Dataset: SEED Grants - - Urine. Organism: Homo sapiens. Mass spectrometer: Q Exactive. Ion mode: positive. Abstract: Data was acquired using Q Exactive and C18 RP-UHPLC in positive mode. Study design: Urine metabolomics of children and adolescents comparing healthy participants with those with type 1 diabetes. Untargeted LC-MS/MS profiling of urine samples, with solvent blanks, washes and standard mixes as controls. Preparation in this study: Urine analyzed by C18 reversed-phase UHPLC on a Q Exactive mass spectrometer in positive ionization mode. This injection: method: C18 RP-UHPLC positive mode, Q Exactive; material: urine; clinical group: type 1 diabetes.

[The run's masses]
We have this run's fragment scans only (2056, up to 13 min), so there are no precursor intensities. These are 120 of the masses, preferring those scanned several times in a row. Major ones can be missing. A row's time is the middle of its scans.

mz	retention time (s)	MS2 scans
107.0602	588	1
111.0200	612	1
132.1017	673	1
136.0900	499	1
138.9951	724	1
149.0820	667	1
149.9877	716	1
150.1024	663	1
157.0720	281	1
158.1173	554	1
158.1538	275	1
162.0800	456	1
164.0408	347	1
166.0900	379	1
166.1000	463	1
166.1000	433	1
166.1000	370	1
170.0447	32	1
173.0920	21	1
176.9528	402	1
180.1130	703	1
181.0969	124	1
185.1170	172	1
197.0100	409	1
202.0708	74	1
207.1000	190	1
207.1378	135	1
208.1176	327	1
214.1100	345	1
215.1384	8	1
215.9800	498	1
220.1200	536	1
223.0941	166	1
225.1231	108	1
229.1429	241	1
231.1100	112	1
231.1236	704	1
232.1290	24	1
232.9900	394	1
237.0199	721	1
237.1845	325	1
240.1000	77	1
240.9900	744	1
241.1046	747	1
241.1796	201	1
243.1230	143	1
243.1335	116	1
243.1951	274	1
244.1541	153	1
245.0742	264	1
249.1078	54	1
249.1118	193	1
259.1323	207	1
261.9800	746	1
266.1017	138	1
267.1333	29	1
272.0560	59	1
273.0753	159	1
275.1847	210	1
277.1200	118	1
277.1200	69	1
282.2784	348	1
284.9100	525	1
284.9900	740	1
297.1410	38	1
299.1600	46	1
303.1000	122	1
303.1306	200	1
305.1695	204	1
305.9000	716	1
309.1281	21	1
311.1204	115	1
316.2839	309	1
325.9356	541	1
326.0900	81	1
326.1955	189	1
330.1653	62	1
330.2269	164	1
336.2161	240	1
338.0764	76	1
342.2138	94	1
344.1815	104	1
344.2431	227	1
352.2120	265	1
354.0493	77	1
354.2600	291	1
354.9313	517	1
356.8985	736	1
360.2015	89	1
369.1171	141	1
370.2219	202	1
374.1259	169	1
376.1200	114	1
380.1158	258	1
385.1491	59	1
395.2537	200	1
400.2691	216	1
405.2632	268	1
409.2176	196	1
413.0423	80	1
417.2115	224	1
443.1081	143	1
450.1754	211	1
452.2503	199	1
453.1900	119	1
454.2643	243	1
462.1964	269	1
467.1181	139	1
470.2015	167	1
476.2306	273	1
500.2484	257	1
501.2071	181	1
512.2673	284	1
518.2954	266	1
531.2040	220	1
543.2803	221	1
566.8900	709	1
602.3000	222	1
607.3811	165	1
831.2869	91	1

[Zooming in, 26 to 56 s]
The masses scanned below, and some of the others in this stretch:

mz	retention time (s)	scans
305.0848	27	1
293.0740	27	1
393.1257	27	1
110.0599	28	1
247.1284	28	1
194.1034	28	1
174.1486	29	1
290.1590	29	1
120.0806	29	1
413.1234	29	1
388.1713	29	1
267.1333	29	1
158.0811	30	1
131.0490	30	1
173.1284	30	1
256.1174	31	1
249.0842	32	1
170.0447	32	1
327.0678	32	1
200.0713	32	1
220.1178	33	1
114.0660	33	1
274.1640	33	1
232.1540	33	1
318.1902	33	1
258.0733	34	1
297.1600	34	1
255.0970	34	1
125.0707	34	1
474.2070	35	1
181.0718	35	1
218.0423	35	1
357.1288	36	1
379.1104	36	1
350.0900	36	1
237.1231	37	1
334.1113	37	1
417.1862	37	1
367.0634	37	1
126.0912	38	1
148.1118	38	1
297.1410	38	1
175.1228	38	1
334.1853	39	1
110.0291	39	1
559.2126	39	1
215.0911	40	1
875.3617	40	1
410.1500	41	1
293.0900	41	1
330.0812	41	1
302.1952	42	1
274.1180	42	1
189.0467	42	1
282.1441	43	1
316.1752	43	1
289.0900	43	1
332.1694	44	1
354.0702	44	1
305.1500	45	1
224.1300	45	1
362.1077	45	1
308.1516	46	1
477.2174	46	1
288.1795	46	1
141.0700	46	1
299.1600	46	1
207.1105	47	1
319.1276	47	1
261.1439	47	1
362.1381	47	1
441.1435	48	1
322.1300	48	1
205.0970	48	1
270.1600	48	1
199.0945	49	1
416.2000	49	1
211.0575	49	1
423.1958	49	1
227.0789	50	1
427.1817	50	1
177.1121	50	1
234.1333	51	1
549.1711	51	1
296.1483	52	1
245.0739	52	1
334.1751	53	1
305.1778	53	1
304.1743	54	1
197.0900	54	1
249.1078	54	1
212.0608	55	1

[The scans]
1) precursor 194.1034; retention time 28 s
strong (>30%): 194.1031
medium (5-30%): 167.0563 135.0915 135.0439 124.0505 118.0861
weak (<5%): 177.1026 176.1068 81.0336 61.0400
Likely formula C8H11N5O ([M+H]+, ion C8H12N5O+).

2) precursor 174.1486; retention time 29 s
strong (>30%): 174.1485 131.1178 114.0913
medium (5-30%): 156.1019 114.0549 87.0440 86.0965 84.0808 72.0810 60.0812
Ion formula C9H20NO2+; adduct and structure open. Confidence 0.99.
Annotated peaks:
174.1485: precursor
114.0913: C6H12NO+ (C3H8O lost)
87.0440: C4H7O2+ (C5H13N lost)
86.0965: C5H12N+ (C4H8O2 lost)
84.0808: C5H10N+ (C4H10O2 lost)
72.0810: C4H10N+
60.0812: C3H10N+

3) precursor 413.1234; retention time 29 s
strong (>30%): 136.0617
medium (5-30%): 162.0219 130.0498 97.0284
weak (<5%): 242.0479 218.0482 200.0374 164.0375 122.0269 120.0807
Likely formula C15H20N6O6S ([M+H]+, ion C15H21N6O6S+). Confidence 0.99. Likely class: 5'-deoxyribonucleosides.
Annotated peaks:
218.0482: C8H12NO4S+
200.0374: C8H10NO3S+
162.0219: C5H8NO3S+
136.0617: C5H6N5+
130.0498: C5H8NO3+
97.0284: C5H5O2+
Ranked candidates for C15H20N6O6S [M+H]+:
CC(=O)NC(CSCC1OC(n2cnc3c(N)ncnc32)C(O)C1O)C(=O)O (in silico) 0.22
other 0.78

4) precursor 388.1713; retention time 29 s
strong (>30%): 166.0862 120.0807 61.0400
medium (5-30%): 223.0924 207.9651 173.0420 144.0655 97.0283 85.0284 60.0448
By mass alone: 144.0655 C6H10NO3+, 120.0807 C8H10N+, 97.0283 C5H5O2+, 85.0284 C4H5O2+, 60.0448 C2H6NO+. Commonly read as 120.0807 (phenylalanine immonium), though other structures fit. Formula candidates: C16H26N3O8+, score 0.27. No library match.

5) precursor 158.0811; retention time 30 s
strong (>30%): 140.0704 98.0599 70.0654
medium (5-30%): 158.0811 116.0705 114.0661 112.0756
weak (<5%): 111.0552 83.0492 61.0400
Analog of Alaremycin 2 (CC(=O)NC(C)C(=O)CCC(=O)O); mass difference -30.0106, -CH2O. Formula C7H11NO3, [M+H]+. The link is tentative.
Annotated peaks:
158.0811: precursor
140.0704: C7H10NO2+ (H2O lost)
116.0705: C5H10NO2+ (C2H2O lost)
112.0756: C6H10NO+ (CH2O2 lost)
98.0599: C5H8NO+ (C2H4O2 lost)
83.0492: C5H7O+ (C2H5NO2 lost)
70.0654: C4H8N+ (C3H4O3 lost)

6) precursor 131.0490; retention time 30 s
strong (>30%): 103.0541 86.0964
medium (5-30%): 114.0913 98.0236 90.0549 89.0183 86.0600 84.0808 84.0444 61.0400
Neutral losses: CO to 103.0541. By mass alone: 103.0541 C8H7+, 84.0808 C5H10N+. Commonly read as 84.0808 (lysine or pipecolate immonium), though other structures fit. Formula: undetermined. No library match.

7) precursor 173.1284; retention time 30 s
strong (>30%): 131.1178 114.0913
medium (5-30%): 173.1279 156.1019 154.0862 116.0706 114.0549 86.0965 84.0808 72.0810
Ion formula C8H17N2O2+; adduct and structure open. Confidence 1.00. Likely class: Carboxylic acids and derivatives.
Annotated peaks:
173.1279: precursor
156.1019: C8H14NO2+ (NH3 lost)
131.1178: C6H15N2O+ (C2H2O lost)
116.0706: C5H10NO2+ (C3H7N lost)
114.0913: C6H12NO+ (C2H5NO lost)
114.0549: C5H8NO2+ (C3H9N lost)
86.0965: C5H12N+ (C3H5NO2 lost)
84.0808: C5H10N+ (C3H7NO2 lost)
72.0810: C4H10N+

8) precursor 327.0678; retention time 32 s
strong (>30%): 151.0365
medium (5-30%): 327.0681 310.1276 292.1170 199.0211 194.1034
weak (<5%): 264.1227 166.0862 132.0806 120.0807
Likely formula C12H16O9 ([M+Na]+, ion C12H16NaO9+). Confidence 0.81.
Annotated peaks:
327.0681: precursor
199.0211: C6H8NaO6+
151.0365: C6H8NaO3+

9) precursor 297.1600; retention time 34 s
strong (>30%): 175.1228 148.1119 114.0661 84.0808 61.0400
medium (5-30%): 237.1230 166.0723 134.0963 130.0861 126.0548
By mass alone: 148.1119 C10H14N+, 134.0963 C9H12N+, 130.0861 C6H12NO2+, 126.0548 C6H8NO2+, 84.0808 C5H10N+. Commonly read as 84.0808 (lysine or pipecolate immonium), though other structures fit. Formula: undetermined. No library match.

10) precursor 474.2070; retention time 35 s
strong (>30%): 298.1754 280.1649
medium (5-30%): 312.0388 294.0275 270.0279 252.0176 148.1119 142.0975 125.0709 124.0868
Neutral losses: C6H8O6 to 298.1754. By mass alone: 148.1119 C10H14N+, 142.0975 C6H12N3O+, 125.0709 C6H9N2O+, 124.0868 C6H10N3+. Formula: undetermined. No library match.

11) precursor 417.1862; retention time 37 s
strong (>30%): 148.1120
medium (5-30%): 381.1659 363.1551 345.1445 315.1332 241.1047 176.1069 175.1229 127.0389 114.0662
Neutral losses: 2 H2O to 381.1659, 3 H2O to 363.1551. By mass alone: 148.1120 C10H14N+, 127.0389 C6H7O3+, 114.0662 C4H8N3O+. Formula: undetermined. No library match.

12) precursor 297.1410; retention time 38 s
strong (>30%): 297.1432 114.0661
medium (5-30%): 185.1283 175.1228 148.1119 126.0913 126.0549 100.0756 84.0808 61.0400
By mass alone: 126.0913 C7H12NO+, 126.0549 C6H8NO2+, 114.0661 C4H8N3O+, 100.0756 C5H10NO+, 84.0808 C5H10N+. Formula: undetermined. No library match.

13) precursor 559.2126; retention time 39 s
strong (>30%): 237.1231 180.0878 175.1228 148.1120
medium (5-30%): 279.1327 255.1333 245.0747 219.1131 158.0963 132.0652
By mass alone: 158.0963 C11H12N+, 148.1120 C10H14N+, 132.0652 C5H10NO3+. Formula: undetermined. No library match.

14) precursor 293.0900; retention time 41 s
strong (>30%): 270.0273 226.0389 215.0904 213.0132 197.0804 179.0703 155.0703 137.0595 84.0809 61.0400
By mass alone: 155.0703 C8H11O3+, 84.0809 C5H10N+. Commonly read as 84.0809 (lysine or pipecolate immonium), though other structures fit. Formula: undetermined. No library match.

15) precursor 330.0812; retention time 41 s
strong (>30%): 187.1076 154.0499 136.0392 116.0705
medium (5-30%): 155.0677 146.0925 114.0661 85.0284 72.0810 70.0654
Likely formula C13H15NO9 ([M+H]+, ion C13H16NO9+). Confidence 0.88. Likely class: Organooxygen compounds. This scan alone may not settle the call.
Annotated peaks:
154.0499: C7H8NO3+
136.0392: C7H6NO2+
116.0705: C5H10NO2+
85.0284: C4H5O2+
72.0810: C4H10N+
70.0654: C4H8N+

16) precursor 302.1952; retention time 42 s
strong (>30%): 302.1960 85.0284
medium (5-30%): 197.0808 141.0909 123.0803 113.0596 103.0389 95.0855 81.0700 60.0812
CAR 8:1;O, C15H27NO5, [M+H]+; acylcarnitine by its class-specific fragments.
Annotated peaks:
302.1960: precursor
141.0909: C8H13O2+
123.0803: C8H11O+
113.0596: C6H9O2+
103.0389: C4H7O3+
95.0855: C7H11+
85.0284: C4H5O2+
81.0700: C6H9+
60.0812: C3H10N+

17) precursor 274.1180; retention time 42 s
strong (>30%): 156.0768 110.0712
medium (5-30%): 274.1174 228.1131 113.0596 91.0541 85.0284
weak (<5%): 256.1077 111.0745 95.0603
[M+H]+ of C14H15N3O3; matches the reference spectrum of O=C(Cc1ccccc1)NC(Cc1cnc[nH]1)C(=O)O.
Annotated peaks:
274.1174: precursor
256.1077: C14H14N3O2+ (H2O lost)
228.1131: C13H14N3O+ (CH2O2 lost)
156.0768: C6H10N3O2+ (*NC(Cc1cnc[nH]1)C(=O)O)
110.0712: C5H8N3+ histidine immonium
95.0603: C5H7N2+
91.0541: C7H7+ benzyl/tropylium

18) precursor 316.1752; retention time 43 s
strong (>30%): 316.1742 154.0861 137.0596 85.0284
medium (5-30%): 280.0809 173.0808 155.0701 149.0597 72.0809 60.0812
Fragments are those of a acylcarnitine. Mass fits CAR 8:2;O2, C15H25NO6, as [M+H]+.
Annotated peaks:
316.1742: precursor
173.0808: C8H13O4+
155.0701: C8H11O3+
154.0861: C8H12NO2+
149.0597: C9H9O2+
137.0596: C8H9O2+
85.0284: C4H5O2+
72.0809: C4H10N+
60.0812: C3H10N+

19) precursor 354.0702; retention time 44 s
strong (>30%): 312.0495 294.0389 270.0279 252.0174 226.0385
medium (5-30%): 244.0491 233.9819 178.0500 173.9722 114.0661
By mass alone: 114.0661 C4H8N3O+. Formula: undetermined. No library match.

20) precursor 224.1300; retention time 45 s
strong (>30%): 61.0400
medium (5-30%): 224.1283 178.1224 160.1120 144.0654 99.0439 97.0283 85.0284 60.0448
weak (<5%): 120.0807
By mass alone: 160.1120 C11H14N+, 85.0284 C4H5O2+, 60.0448 C2H6NO+. Formula: undetermined. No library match.

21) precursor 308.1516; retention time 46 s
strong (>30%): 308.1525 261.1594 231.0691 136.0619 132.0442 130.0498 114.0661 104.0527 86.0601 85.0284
By mass alone: 136.0619 C5H6N5+, 130.0498 C5H8NO3+, 114.0661 C4H8N3O+, 86.0601 C4H8NO+, 85.0284 C4H5O2+. Commonly read as 136.0619 (protonated adenine), though other structures fit. Formula: undetermined. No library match.

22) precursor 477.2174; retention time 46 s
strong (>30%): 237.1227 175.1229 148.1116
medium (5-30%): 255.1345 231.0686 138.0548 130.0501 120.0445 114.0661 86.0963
By mass alone: 148.1116 C10H14N+, 138.0548 C7H8NO2+, 130.0501 C5H8NO3+, 114.0661 C4H8N3O+, 86.0963 C5H12N+. Formula: undetermined. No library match.

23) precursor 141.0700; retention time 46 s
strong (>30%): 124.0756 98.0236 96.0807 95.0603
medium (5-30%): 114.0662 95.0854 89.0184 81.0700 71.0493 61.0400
Formula: undetermined. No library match.

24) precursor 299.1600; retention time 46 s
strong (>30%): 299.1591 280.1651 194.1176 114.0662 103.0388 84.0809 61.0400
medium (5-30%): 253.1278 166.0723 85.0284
By mass alone: 166.0723 C6H8N5O+, 114.0662 C4H8N3O+, 103.0388 C4H7O3+, 85.0284 C4H5O2+, 84.0809 C5H10N+. Commonly read as 84.0809 (lysine or pipecolate immonium), though other structures fit. Formula: undetermined. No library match.

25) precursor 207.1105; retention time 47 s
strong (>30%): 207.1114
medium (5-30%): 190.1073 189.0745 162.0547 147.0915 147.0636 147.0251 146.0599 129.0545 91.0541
Formula: undetermined. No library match.

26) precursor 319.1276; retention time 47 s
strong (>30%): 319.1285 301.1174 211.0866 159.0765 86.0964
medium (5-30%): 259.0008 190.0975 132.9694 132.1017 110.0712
Tentative composition C16H19N2O5+. Confidence 0.52.
Annotated peaks:
319.1285: precursor
301.1174: C16H17N2O4+ (H2O lost)
211.0866: C13H11N2O+
159.0765: C6H11N2O3+
132.1017: C6H14NO2+
86.0964: C5H12N+

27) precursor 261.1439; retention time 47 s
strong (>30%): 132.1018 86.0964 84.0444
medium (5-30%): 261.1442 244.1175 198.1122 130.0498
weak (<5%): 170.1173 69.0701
Level 2: gamma-Glutamylleucine | C11H20N2O5 | [M+H]+ | CC(C)CC(N=C(O)CCC(N)C(=O)O)C(=O)O Regioisomers cannot be ruled out by MS2. Compound class: Carboxylic acids and derivatives.
Annotated peaks:
261.1442: precursor
244.1175: C11H18NO5+ (NH3 lost)
198.1122: C10H16NO3+ (CH5NO2 lost)
170.1173: C9H16NO2+ (C2H5NO3 lost)
132.1018: C6H14NO2+
130.0498: C5H8NO3+
86.0964: C5H12N+
84.0444: C4H6NO+

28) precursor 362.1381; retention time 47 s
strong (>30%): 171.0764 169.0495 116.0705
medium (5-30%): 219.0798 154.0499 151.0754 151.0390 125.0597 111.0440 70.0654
[M+H]+ of C14H23N3O6S; a weak lead is Asp-Met-Pro, CSCCC(NC(=O)C(N)CC(=O)O)C(=O)N1CCCC1C(=O)O or something close to it. Confidence 0.52. Likely class: Carboxylic acids and derivatives.
Annotated peaks:
219.0798: C8H15N2O3S+
171.0764: C7H11N2O3+
169.0495: C8H9O4+
154.0499: C7H8NO3+
151.0754: C9H11O2+
151.0390: C8H7O3+
125.0597: C7H9O2+
116.0705: C5H10NO2+
111.0440: C6H7O2+
70.0654: C4H8N+

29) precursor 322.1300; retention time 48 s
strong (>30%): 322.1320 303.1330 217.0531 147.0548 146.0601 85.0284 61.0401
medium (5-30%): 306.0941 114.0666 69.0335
By mass alone: 85.0284 C4H5O2+, 69.0335 C4H5O+. Formula: undetermined. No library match.

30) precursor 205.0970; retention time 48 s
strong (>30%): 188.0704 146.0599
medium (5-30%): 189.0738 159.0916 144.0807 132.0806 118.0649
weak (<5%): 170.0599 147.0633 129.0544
[M+H]+, C11H12N2O2, NC(Cc1c[nH]c2ccccc12)C(=O)O, Tryptophan [level 2] The isomer O=C(O)CNCc1c[nH]c2ccccc12 fits about as well. (Organoheterocyclic compounds / Indoles and derivatives).
Annotated peaks:
188.0704: C11H10NO2+ (NH3 lost)
170.0599: C11H8NO+ (H2O + NH3 lost)
159.0916: C10H11N2+ (CH2O2 lost)
146.0599: C9H8NO+ (C2H5NO lost)
144.0807: C10H10N+ (CH3NO2 lost)
132.0806: C9H10N+ (C2H3NO2 lost)
118.0649: C8H8N+ (C3H5NO2 lost)

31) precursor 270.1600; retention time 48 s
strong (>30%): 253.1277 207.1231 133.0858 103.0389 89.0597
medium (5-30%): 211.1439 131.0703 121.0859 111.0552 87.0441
By mass alone: 111.0552 C5H7N2O+. Formula: undetermined. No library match.

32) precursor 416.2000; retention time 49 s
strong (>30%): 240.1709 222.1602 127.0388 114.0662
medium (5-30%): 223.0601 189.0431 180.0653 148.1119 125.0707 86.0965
Likely formula C18H29N3O8 ([M+H]+, ion C18H30N3O8+). Confidence 0.74.
Annotated peaks:
240.1709: C12H22N3O2+
223.0601: C11H11O5+
222.1602: C12H20N3O+
180.0653: C9H10NO3+
148.1119: C10H14N+
127.0388: C6H7O3+
125.0707: C6H9N2O+
114.0662: C4H8N3O+
86.0965: C5H12N+
Ranked candidates for C18H29N3O8 [M+H]+:
CCCCCC(=O)NC(COC1OC(C(=O)O)C(O)C(O)C1O)Cc1cnc[nH]1 (in silico) 0.12
other 0.88

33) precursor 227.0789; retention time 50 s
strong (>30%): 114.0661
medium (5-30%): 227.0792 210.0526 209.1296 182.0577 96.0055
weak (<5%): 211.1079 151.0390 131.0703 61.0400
Elutes with scan 30, and together they fit one molecule, C11H12N2O2, as [M+H]+ there and [M+Na]+ here. That would make the ion C11H12N2NaO2+.

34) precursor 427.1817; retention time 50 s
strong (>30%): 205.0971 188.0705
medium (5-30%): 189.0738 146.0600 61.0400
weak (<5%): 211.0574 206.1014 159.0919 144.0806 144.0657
Tentative composition C18H27N4O8+. Another ion of the same compound would help confirm this. Confidence 0.65.
Annotated peaks:
205.0971: C11H13N2O2+
188.0705: C11H10NO2+
146.0600: C9H8NO+

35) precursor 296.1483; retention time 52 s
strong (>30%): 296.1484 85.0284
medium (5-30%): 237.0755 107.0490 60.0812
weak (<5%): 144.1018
Ion formula C15H22NO5+; adduct and structure open. Confidence 1.00. Likely class: Fatty Acyls.
Annotated peaks:
296.1484: precursor
237.0755: C12H13O5+ (C3H9N lost)
107.0490: C7H7O+
85.0284: C4H5O2+
60.0812: C3H10N+
Ranked candidates for C15H21NO5 [M+H]+:
4-hydroxyphenylacetoylcarnitine, C[N+](C)(C)CC(CC(=O)[O-])OC(=O)Cc1ccc(O)cc1 0.28
C[N+](C)(C)CC(CC(=O)[O-])OC(=O)Cc1cccc(O)c1 (in silico) 0.03
other 0.69

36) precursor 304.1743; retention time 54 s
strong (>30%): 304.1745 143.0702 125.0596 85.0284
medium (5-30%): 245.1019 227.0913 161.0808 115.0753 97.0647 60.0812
acylcarnitine; CAR 7:1;O2; C14H25NO6; [M+H]+.
Annotated peaks:
304.1745: precursor
245.1019: C11H17O6+ (C3H9N lost)
227.0913: C11H15O5+
161.0808: C7H13O4+
143.0702: C7H11O3+
125.0596: C7H9O2+
115.0753: C6H11O2+
97.0647: C6H9O+
85.0284: C4H5O2+
60.0812: C3H10N+

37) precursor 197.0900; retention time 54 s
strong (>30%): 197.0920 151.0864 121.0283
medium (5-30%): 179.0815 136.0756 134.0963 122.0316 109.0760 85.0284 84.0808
Likely formula C9H12N2O3 ([M+H]+, ion C9H13N2O3+). Confidence 0.84.
Annotated peaks:
197.0920: precursor
179.0815: C9H11N2O2+ (H2O lost)
151.0864: C8H11N2O+ (CH2O2 lost)
136.0756: C8H10NO+ (CH3NO2 lost)
121.0283: C7H5O2+ (C2H8N2O lost)
109.0760: C6H9N2+ (C3H4O3 lost)
85.0284: C4H5O2+
84.0808: C5H10N+

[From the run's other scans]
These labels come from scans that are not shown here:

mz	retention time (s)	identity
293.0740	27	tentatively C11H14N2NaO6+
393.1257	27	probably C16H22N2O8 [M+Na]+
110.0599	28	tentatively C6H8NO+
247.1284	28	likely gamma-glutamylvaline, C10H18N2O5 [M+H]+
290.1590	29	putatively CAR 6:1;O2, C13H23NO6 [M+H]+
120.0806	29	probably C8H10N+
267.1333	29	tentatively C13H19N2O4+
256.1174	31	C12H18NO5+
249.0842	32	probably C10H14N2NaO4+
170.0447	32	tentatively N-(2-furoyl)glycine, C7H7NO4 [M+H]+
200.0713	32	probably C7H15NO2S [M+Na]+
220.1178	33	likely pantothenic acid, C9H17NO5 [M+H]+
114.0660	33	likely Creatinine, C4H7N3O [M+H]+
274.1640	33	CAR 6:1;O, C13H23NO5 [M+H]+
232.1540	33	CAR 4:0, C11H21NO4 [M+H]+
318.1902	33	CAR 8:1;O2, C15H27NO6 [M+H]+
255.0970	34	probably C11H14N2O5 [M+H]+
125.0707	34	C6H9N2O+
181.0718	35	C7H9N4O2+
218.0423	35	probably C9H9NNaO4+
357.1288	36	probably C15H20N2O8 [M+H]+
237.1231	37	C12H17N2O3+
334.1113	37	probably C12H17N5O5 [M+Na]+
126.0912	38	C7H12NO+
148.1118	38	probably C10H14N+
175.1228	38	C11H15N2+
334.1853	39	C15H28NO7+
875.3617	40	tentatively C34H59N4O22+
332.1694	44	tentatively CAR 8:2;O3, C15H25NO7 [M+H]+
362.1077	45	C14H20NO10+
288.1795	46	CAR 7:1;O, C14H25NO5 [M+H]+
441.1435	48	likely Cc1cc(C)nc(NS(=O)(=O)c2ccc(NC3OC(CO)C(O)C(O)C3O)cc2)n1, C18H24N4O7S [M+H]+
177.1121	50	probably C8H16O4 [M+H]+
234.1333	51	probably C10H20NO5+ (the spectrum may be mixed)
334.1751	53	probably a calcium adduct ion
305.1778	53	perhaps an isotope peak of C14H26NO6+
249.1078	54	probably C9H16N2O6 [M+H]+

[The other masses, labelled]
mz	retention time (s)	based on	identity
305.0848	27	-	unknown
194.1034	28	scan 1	probably C8H11N5O [M+H]+
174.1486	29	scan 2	C9H20NO2+
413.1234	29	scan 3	probably C15H20N6O6S [M+H]+
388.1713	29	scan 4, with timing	probably [M+NH4]+ of the molecule that gives 393.1257 (C16H22N2O8)
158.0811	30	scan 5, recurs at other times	probably C7H11NO3 [M+H]+ (perhaps background, or a peak's tail)
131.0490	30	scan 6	unknown
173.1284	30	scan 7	C8H17N2O2+
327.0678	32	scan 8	probably C12H16O9 [M+Na]+
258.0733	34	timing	probably [M+K]+ of the molecule that gives 220.1178 (likely pantothenic acid)
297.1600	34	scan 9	unknown
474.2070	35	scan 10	unknown
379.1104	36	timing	probably [M+Na]+ of the molecule that gives 357.1288 (C15H20N2O8)
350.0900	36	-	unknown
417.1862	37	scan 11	unknown
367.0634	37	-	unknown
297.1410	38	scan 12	unknown
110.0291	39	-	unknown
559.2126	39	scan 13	unknown
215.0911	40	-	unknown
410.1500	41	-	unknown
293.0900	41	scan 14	unknown
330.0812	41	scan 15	probably C13H15NO9 [M+H]+
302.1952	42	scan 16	CAR 8:1;O, C15H27NO5 [M+H]+
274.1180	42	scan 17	putatively O=C(Cc1ccccc1)NC(Cc1cnc[nH]1)C(=O)O, C14H15N3O3 [M+H]+
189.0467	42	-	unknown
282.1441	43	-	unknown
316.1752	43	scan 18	CAR 8:2;O2, C15H25NO6 [M+H]+
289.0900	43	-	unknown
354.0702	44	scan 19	unknown
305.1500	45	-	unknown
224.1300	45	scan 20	unknown
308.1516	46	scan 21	unknown
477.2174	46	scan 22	unknown
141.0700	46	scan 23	unknown
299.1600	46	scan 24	unknown
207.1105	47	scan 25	unknown
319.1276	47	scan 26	tentatively C16H19N2O5+
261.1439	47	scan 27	putatively gamma-Glutamylleucine or an isomer, C11H20N2O5 [M+H]+
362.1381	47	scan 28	tentatively Asp-Met-Pro or an isomer, C14H23N3O6S [M+H]+
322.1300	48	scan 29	unknown
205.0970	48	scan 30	putatively Tryptophan or an isomer, C11H12N2O2 [M+H]+
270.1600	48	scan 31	unknown
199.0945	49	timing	probably [M+Na]+ of the molecule that gives 177.1121 (C8H16O4)
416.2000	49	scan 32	probably C18H29N3O8 [M+H]+
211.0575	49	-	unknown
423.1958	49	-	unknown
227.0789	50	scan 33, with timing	probably [M+Na]+ of the molecule that gives 205.0970 (putatively Tryptophan or an isomer)
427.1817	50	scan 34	tentatively C18H27N4O8+
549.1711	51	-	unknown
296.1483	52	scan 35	C15H22NO5+
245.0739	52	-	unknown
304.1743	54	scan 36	CAR 7:1;O2, C14H25NO6 [M+H]+
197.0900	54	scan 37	probably C9H12N2O3 [M+H]+
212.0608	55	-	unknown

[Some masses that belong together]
- At 27 s, 2 masses probably come from one molecule, C16H22N2O8: 393.1257 [M+Na]+ and 388.1713 [M+NH4]+.
- At 33 s, 2 masses probably come from one molecule, likely pantothenic acid (C9H17NO5): 220.1178 [M+H]+ and 258.0733 [M+K]+.
- At 36 s, 2 masses probably come from one molecule, C15H20N2O8: 357.1288 [M+H]+ and 379.1104 [M+Na]+.
- At 48 s, 2 masses probably come from one molecule, putatively Tryptophan or an isomer (C11H12N2O2): 205.0970 [M+H]+ and 227.0789 [M+Na]+.
- At 50 s, 2 masses probably come from one molecule, C8H16O4: 177.1121 [M+H]+ and 199.0945 [M+Na]+.